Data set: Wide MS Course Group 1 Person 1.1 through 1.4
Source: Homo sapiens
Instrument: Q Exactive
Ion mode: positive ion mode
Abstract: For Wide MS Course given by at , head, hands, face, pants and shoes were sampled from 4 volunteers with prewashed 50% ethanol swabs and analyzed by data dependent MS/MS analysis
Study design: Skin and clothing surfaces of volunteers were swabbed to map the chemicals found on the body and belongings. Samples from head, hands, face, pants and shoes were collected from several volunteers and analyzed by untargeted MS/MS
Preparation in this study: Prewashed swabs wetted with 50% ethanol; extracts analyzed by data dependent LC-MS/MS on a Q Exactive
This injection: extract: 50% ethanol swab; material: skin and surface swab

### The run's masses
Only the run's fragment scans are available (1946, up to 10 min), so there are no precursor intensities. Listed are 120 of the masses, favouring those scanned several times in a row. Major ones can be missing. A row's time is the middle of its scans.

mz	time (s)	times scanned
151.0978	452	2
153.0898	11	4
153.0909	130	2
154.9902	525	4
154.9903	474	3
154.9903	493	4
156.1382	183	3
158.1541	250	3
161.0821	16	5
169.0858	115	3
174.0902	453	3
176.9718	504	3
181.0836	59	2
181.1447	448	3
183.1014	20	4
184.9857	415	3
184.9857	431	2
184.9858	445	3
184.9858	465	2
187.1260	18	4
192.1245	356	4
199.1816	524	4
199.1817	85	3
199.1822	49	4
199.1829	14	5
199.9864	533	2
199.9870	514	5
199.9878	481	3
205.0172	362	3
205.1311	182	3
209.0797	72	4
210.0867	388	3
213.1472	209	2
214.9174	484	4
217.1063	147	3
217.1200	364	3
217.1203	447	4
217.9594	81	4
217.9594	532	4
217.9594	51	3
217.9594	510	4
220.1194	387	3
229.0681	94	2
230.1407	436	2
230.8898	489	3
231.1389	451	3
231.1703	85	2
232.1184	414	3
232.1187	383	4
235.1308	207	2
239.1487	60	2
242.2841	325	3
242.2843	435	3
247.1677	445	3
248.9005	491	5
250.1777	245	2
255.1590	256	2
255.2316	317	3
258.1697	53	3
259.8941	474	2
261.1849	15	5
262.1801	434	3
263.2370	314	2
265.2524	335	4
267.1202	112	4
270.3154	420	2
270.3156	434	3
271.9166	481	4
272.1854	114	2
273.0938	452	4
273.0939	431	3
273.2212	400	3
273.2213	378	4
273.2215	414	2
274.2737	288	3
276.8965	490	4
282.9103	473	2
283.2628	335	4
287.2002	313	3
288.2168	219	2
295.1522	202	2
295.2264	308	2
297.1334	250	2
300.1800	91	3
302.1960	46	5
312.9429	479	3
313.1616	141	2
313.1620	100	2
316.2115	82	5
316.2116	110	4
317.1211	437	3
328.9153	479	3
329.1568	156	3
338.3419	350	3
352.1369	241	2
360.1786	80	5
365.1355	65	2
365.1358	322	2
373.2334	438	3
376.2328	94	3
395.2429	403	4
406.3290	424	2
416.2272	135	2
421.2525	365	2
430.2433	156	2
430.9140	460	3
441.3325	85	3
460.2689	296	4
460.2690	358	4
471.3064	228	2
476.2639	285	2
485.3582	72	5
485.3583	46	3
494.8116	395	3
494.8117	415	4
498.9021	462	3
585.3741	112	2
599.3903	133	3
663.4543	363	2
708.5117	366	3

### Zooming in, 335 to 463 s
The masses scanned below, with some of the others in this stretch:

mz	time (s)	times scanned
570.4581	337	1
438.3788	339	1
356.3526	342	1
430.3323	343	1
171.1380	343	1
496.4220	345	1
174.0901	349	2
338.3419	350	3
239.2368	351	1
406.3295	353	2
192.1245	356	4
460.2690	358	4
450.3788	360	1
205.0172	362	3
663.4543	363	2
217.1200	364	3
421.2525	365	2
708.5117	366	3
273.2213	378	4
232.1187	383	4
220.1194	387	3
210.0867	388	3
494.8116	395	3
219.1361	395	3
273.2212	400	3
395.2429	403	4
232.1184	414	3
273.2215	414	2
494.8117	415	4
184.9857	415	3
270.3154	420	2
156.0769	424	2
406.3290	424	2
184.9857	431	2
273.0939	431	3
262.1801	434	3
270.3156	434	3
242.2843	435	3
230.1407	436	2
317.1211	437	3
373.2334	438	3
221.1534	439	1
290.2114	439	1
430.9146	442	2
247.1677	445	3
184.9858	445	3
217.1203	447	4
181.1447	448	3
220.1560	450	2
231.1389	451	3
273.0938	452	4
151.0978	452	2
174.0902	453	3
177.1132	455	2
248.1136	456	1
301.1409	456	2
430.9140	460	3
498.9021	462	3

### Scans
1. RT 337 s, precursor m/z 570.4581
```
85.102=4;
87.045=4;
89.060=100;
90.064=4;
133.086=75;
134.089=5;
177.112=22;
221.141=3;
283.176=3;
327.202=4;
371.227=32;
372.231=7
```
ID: Ion C29H64NO9+, likely [M+NH4]+ of C29H60O9; structure open. Class: Organooxygen compounds.
Possible structures for C29H60O9 [M+NH4]+ (probability): CCCCCCCCCCCC(C)OCCOCCOCCOCCOCCOCCOCCOCCO 0.26; CCCCCCCCCCCCCOCCOCCOCCOCCOCCOCCOCCOCCO 0.14; CCCCCCCCCCC(CC)OCCOCCOCCOCCOCCOCCOCCOCCO (in silico) 0.04; CCCCCCC(CCCCCC)OCCOCCOCCOCCOCCOCCOCCOCCO (in silico) 0.03; something else 0.53
Peak formulas, by exact mass: m/z 85.102 C6H13+; m/z 89.060 C4H9O2+; m/z 133.086 C6H13O3+; m/z 177.112 C8H17O4+; m/z 327.202 C14H31O8+; m/z 371.227 C16H35O9+

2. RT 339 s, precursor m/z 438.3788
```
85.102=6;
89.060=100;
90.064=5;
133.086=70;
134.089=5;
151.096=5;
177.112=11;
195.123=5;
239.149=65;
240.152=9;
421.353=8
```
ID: Ion C23H52NO6+, likely [M+NH4]+ of C23H48O6; structure open. Class: Organooxygen compounds.
Possible structures for C23H48O6 [M+NH4]+ (probability): 2-[2-[2-[2-(2-tridecoxyethoxy)ethoxy]ethoxy]ethoxy]ethanol, CCCCCCCCCCCCCOCCOCCOCCOCCOCCO 0.13; CCCCCCCCCCCC(C)OCCOCCOCCOCCOCCO (in silico) 0.08; CCCCCCCC(CCCCC)OCCOCCOCCOCCOCCO 0.03; something else 0.76
Peak formulas, by exact mass: m/z 85.102 C6H13+; m/z 151.096 C6H15O4+; m/z 195.123 C8H19O5+; m/z 239.149 C10H23O6+; m/z 421.353 C23H49O6+ (loss of NH3)

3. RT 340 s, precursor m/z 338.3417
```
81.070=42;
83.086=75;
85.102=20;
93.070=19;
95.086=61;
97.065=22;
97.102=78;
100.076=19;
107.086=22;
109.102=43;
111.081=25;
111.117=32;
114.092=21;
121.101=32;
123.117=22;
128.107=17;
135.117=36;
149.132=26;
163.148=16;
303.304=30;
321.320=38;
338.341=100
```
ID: [M+H]+ of FA 22:1 amide, C22H43NO; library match, given at the level the spectrum supports. (fatty acid amide).
Peak formulas, by exact mass: m/z 81.070 C6H9+; m/z 83.086 C6H11+; m/z 85.102 C6H13+; m/z 93.070 C7H9+; m/z 95.086 C7H11+; m/z 97.065 C6H9O+; m/z 97.102 C7H13+; m/z 100.076 C5H10NO+; m/z 107.086 C8H11+; m/z 109.102 C8H13+; m/z 111.081 C7H11O+; m/z 111.117 C8H15+; m/z 114.092 C6H12NO+; m/z 121.101 C9H13+; m/z 123.117 C9H15+; m/z 128.107 C7H14NO+; m/z 135.117 C10H15+; m/z 149.132 C11H17+; m/z 163.148 C12H19+; m/z 338.341 precursor

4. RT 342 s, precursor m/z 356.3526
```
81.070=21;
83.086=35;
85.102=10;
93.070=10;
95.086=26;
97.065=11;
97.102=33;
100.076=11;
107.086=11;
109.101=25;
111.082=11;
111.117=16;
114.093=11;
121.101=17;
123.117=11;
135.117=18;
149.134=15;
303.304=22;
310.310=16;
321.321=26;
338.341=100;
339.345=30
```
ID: Composition C22H46NO2+; not identified further. Class: Fatty Acyls.
Peak formulas, by exact mass: m/z 81.070 C6H9+; m/z 83.086 C6H11+; m/z 85.102 C6H13+; m/z 93.070 C7H9+; m/z 95.086 C7H11+; m/z 97.065 C6H9O+; m/z 97.102 C7H13+; m/z 100.076 C5H10NO+; m/z 107.086 C8H11+; m/z 109.101 C8H13+; m/z 111.117 C8H15+; m/z 121.101 C9H13+; m/z 123.117 C9H15+; m/z 135.117 C10H15+; m/z 310.310 C20H40NO+ (loss of C2H6O); m/z 338.341 C22H44NO+ (loss of H2O)

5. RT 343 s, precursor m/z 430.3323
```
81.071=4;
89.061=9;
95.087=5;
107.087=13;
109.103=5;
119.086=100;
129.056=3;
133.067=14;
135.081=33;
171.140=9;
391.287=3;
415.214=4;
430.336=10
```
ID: Composition C27H44NO3+; not identified further.
Peak formulas, by exact mass: m/z 95.087 C7H11+; m/z 119.086 C9H11+; m/z 135.081 C9H11O+; m/z 430.336 precursor

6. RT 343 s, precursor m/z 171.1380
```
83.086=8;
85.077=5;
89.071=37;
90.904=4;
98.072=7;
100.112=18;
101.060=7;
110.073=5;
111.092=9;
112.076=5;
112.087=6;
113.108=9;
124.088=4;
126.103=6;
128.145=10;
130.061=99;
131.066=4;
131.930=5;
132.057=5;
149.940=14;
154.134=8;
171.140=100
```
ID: Best ion formula, uncertain: C10H19O2+. The call may need more than this one scan. Some main peaks are unassigned, so the spectrum may be mixed.

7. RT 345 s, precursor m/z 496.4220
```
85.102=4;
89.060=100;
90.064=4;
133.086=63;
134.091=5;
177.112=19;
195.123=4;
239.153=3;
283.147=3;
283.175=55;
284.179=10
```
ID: Ion C26H58NO7+, likely [M+NH4]+ of C26H54O7; structure open. Class: Organooxygen compounds.
Peak formulas, by exact mass: m/z 195.123 C8H19O5+; m/z 283.175 C12H27O7+

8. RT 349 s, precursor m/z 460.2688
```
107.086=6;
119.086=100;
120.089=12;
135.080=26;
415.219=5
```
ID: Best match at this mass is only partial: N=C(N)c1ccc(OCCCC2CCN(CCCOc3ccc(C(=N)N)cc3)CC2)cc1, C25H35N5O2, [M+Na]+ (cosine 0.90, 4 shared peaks). By mass alone: 119.086 C9H11+, 107.086 C8H11+.

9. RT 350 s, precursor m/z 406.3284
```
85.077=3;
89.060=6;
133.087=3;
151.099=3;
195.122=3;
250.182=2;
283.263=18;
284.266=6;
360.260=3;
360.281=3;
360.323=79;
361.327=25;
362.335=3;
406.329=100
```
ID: Ion C23H45NNaO3+, likely [M+Na]+ of C23H45NO3; structure open. Another ion of the same compound would help confirm this.
Peak formulas, by exact mass: m/z 360.323 C22H43NNaO+ (loss of CH2O2); m/z 406.329 precursor

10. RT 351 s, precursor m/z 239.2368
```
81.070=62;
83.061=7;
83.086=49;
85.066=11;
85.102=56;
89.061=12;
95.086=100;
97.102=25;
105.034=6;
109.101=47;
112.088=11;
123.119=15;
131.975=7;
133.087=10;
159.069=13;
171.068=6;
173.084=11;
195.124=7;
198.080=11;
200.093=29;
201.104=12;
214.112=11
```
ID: Composition C16H31O+; not identified further. Class: Fatty Acyls.
Peak formulas, by exact mass: m/z 81.070 C6H9+; m/z 83.086 C6H11+; m/z 85.102 C6H13+; m/z 95.086 C7H11+; m/z 97.102 C7H13+; m/z 109.101 C8H13+

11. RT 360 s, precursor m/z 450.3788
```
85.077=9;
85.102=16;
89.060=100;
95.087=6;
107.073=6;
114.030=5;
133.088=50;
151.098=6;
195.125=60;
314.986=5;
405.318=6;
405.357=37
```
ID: Composition C24H52NO6+; not identified further.
Peak formulas, by exact mass: m/z 85.102 C6H13+; m/z 195.125 C11H17NO2+•; m/z 405.357 C23H49O5+ (loss of CH3NO)

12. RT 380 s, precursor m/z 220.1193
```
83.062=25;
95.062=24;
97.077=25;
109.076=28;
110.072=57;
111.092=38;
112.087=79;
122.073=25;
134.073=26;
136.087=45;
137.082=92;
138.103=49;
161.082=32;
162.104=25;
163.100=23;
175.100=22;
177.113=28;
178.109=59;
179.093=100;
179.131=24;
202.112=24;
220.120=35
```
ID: Best ion formula, uncertain: C10H14N5O+.
Peak formulas, by exact mass: m/z 109.076 C6H9N2+; m/z 110.072 C5H8N3+; m/z 111.092 C6H11N2+; m/z 112.087 C5H10N3+; m/z 136.087 C7H10N3+ (loss of C3H4N2O); m/z 137.082 C6H9N4+ (loss of C4H5NO); m/z 138.103 C7H12N3+ (loss of C3H2N2O); m/z 161.082 C8H9N4+ (loss of C2H5NO); m/z 178.109 C8H12N5+ (loss of C2H2O); m/z 179.093 C8H11N4O+ (loss of C2H3N); m/z 220.120 precursor

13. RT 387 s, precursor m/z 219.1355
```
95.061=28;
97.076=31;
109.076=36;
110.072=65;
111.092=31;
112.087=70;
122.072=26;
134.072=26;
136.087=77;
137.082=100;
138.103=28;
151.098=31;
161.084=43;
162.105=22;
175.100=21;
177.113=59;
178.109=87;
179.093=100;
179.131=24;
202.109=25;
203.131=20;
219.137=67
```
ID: Composition C10H15N6+; not identified further.
Peak formulas, by exact mass: m/z 95.061 C5H7N2+; m/z 97.076 C5H9N2+; m/z 109.076 C6H9N2+; m/z 110.072 C5H8N3+; m/z 111.092 C6H11N2+; m/z 112.087 C5H10N3+; m/z 122.072 C6H8N3+ (loss of C4H7N3); m/z 134.072 C7H8N3+ (loss of C3H7N3); m/z 136.087 C7H10N3+ (loss of C3H5N3); m/z 137.082 C6H9N4+ (loss of C4H6N2); m/z 138.103 C7H12N3+ (loss of C3H3N3); m/z 151.098 C7H11N4+ (loss of C3H4N2); m/z 178.109 C8H12N5+ (loss of C2H3N); m/z 202.109 C10H12N5+ (loss of NH3); m/z 219.137 precursor

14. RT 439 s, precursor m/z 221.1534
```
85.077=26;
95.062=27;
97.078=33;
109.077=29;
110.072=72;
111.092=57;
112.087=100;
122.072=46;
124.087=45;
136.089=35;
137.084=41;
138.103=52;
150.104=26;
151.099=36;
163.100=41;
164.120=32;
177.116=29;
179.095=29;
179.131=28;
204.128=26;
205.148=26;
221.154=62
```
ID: Formula candidates: C9H22ClN4+, score 0.10. Precursor loses NH3 to 204.128.

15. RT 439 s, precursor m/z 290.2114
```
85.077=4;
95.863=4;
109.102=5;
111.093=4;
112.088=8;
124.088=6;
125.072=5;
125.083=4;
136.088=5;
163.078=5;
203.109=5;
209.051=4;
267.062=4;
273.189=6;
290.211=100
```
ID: Ion C18H28NO2+, likely [M+H]+ of C18H27NO2; structure open.

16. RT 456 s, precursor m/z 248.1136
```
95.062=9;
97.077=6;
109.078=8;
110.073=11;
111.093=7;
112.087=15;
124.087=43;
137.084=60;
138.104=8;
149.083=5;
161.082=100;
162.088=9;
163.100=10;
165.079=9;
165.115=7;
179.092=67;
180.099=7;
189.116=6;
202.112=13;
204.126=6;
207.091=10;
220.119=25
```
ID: Best ion formula, uncertain: C11H14N5O2+.
Peak formulas, by exact mass: m/z 97.077 C5H9N2+; m/z 112.087 C5H10N3+; m/z 124.087 C6H10N3+; m/z 137.084 C8H11NO+•; m/z 149.083 C7H9N4+ (loss of C4H5NO2); m/z 161.082 C8H9N4+ (loss of C3H5NO2); m/z 179.092 C8H11N4O+ (loss of C3H3NO); m/z 204.126 C10H14N5+ (loss of CO2); m/z 220.119 C10H14N5O+ (loss of CO)

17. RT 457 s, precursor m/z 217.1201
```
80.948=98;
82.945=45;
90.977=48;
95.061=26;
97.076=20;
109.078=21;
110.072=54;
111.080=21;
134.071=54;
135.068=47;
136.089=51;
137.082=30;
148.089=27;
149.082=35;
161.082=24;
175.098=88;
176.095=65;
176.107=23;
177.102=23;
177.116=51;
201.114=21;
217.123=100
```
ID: By mass alone: 137.082 C6H9N4+, 134.071 C7H8N3+, 110.072 C5H8N3+, 97.076 C5H9N2+, 95.061 C5H7N2+. Often a marker: 110.072 (histidine immonium); isomers are possible.

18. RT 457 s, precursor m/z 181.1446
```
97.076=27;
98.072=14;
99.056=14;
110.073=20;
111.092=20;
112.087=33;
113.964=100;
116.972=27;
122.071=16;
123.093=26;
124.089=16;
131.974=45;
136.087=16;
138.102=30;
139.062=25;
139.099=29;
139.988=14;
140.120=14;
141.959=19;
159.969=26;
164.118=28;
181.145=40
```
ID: Best ion formula, uncertain: C9H17N4+. The call may need more than this one scan. Some main peaks are unassigned, so the spectrum may be mixed.

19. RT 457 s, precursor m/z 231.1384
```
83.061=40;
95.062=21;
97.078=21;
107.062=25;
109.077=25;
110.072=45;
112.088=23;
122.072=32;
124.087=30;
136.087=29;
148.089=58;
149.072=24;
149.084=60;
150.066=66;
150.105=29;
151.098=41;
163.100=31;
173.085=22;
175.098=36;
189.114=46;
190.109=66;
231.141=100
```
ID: By mass alone: 124.087 C6H10N3+, 110.072 C5H8N3+, 109.077 C6H9N2+, 83.061 C4H7N2+. Often a marker: 110.072 (histidine immonium); isomers are possible.

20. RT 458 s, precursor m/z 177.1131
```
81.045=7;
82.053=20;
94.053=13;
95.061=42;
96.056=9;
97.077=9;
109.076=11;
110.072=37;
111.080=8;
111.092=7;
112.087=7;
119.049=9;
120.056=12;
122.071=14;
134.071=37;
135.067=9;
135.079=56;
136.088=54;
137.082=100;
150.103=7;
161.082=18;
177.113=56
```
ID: Composition C9H13N4+; not identified further.
Peak formulas, by exact mass: m/z 81.045 C4H5N2+ (loss of C5H8N2); m/z 94.053 C5H6N2+•; m/z 95.061 C5H7N2+ (loss of C4H6N2); m/z 96.056 C4H6N3+ (loss of C5H7N); m/z 97.077 C5H9N2+ (loss of C4H4N2); m/z 109.076 C6H9N2+ (loss of C3H4N2); m/z 110.072 C5H8N3+ (loss of C4H5N); m/z 111.092 C6H11N2+ (loss of C3H2N2); m/z 112.087 C5H10N3+ (loss of C4H3N); m/z 120.056 C6H6N3+ (loss of C3H7N); m/z 122.071 C6H8N3+ (loss of C3H5N); m/z 134.071 C7H8N3+ (loss of C2H5N); m/z 135.067 C6H7N4+ (loss of C3H6); m/z 135.079 C7H9N3+•; m/z 136.088 C7H10N3+ (loss of C2H3N); m/z 137.082 C6H9N4+ (loss of C3H4); m/z 150.103 C8H12N3+ (loss of HCN); m/z 161.082 C8H9N4+ (loss of CH4); m/z 177.113 precursor

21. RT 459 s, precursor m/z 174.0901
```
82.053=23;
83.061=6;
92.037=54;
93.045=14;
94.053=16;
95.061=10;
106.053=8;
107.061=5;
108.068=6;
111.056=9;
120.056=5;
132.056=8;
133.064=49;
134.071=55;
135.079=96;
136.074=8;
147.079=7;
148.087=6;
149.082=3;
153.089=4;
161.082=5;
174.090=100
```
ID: By mass alone: 134.071 C7H8N3+, 132.056 C7H6N3+, 120.056 C6H6N3+.

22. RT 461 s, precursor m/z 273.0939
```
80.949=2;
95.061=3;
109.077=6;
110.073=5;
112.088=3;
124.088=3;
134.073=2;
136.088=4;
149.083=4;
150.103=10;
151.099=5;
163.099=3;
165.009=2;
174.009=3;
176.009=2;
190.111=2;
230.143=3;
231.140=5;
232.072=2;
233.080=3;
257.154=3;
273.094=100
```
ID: Unassigned.

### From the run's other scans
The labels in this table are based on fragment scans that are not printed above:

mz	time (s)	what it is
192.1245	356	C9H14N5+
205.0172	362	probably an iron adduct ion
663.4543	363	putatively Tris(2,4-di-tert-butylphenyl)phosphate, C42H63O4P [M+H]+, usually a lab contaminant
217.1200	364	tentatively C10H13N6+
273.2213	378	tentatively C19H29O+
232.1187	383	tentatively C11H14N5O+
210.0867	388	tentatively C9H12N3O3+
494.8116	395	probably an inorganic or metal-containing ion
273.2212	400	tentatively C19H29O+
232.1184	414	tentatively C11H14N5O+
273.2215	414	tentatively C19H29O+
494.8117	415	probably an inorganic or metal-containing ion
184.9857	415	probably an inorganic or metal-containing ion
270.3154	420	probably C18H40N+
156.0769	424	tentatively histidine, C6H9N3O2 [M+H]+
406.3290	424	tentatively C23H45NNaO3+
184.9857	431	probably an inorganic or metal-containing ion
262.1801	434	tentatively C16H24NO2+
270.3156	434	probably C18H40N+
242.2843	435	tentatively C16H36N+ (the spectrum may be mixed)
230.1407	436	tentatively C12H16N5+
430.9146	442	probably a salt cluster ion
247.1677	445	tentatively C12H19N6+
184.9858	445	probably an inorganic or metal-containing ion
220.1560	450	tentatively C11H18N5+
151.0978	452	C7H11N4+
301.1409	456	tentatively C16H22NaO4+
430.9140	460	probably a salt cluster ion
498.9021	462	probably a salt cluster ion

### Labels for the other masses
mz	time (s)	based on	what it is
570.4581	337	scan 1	probably C29H60O9 [M+NH4]+, in a PEG-type series, so probably a contaminant
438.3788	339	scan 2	probably C23H48O6 [M+NH4]+, in a PEG-type series, so probably a contaminant
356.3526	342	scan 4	C22H46NO2+
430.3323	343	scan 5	C27H44NO3+
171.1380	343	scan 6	tentatively C10H19O2+ (the spectrum may be mixed)
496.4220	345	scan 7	probably C26H54O7 [M+NH4]+, in a PEG-type series, so probably a contaminant
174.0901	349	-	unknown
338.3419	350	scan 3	putatively FA 22:1 amide, C22H43NO [M+H]+, usually a lab contaminant
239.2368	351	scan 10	C16H31O+
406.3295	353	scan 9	probably C23H45NO3 [M+Na]+
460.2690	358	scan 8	unknown
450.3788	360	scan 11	C24H52NO6+
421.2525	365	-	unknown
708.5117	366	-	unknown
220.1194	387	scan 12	tentatively C10H14N5O+
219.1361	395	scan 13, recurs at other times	C10H15N6+ (perhaps background, or a peak's tail)
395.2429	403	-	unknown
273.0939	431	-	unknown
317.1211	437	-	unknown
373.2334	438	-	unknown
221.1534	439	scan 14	unknown
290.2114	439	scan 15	probably C18H27NO2 [M+H]+
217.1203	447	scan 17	unknown
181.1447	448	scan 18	tentatively C9H17N4+ (the spectrum may be mixed)
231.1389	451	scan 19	unknown
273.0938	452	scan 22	unknown
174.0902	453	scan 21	unknown
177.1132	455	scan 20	C9H13N4+
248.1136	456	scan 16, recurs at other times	tentatively C11H14N5O2+ (perhaps background, or a peak's tail)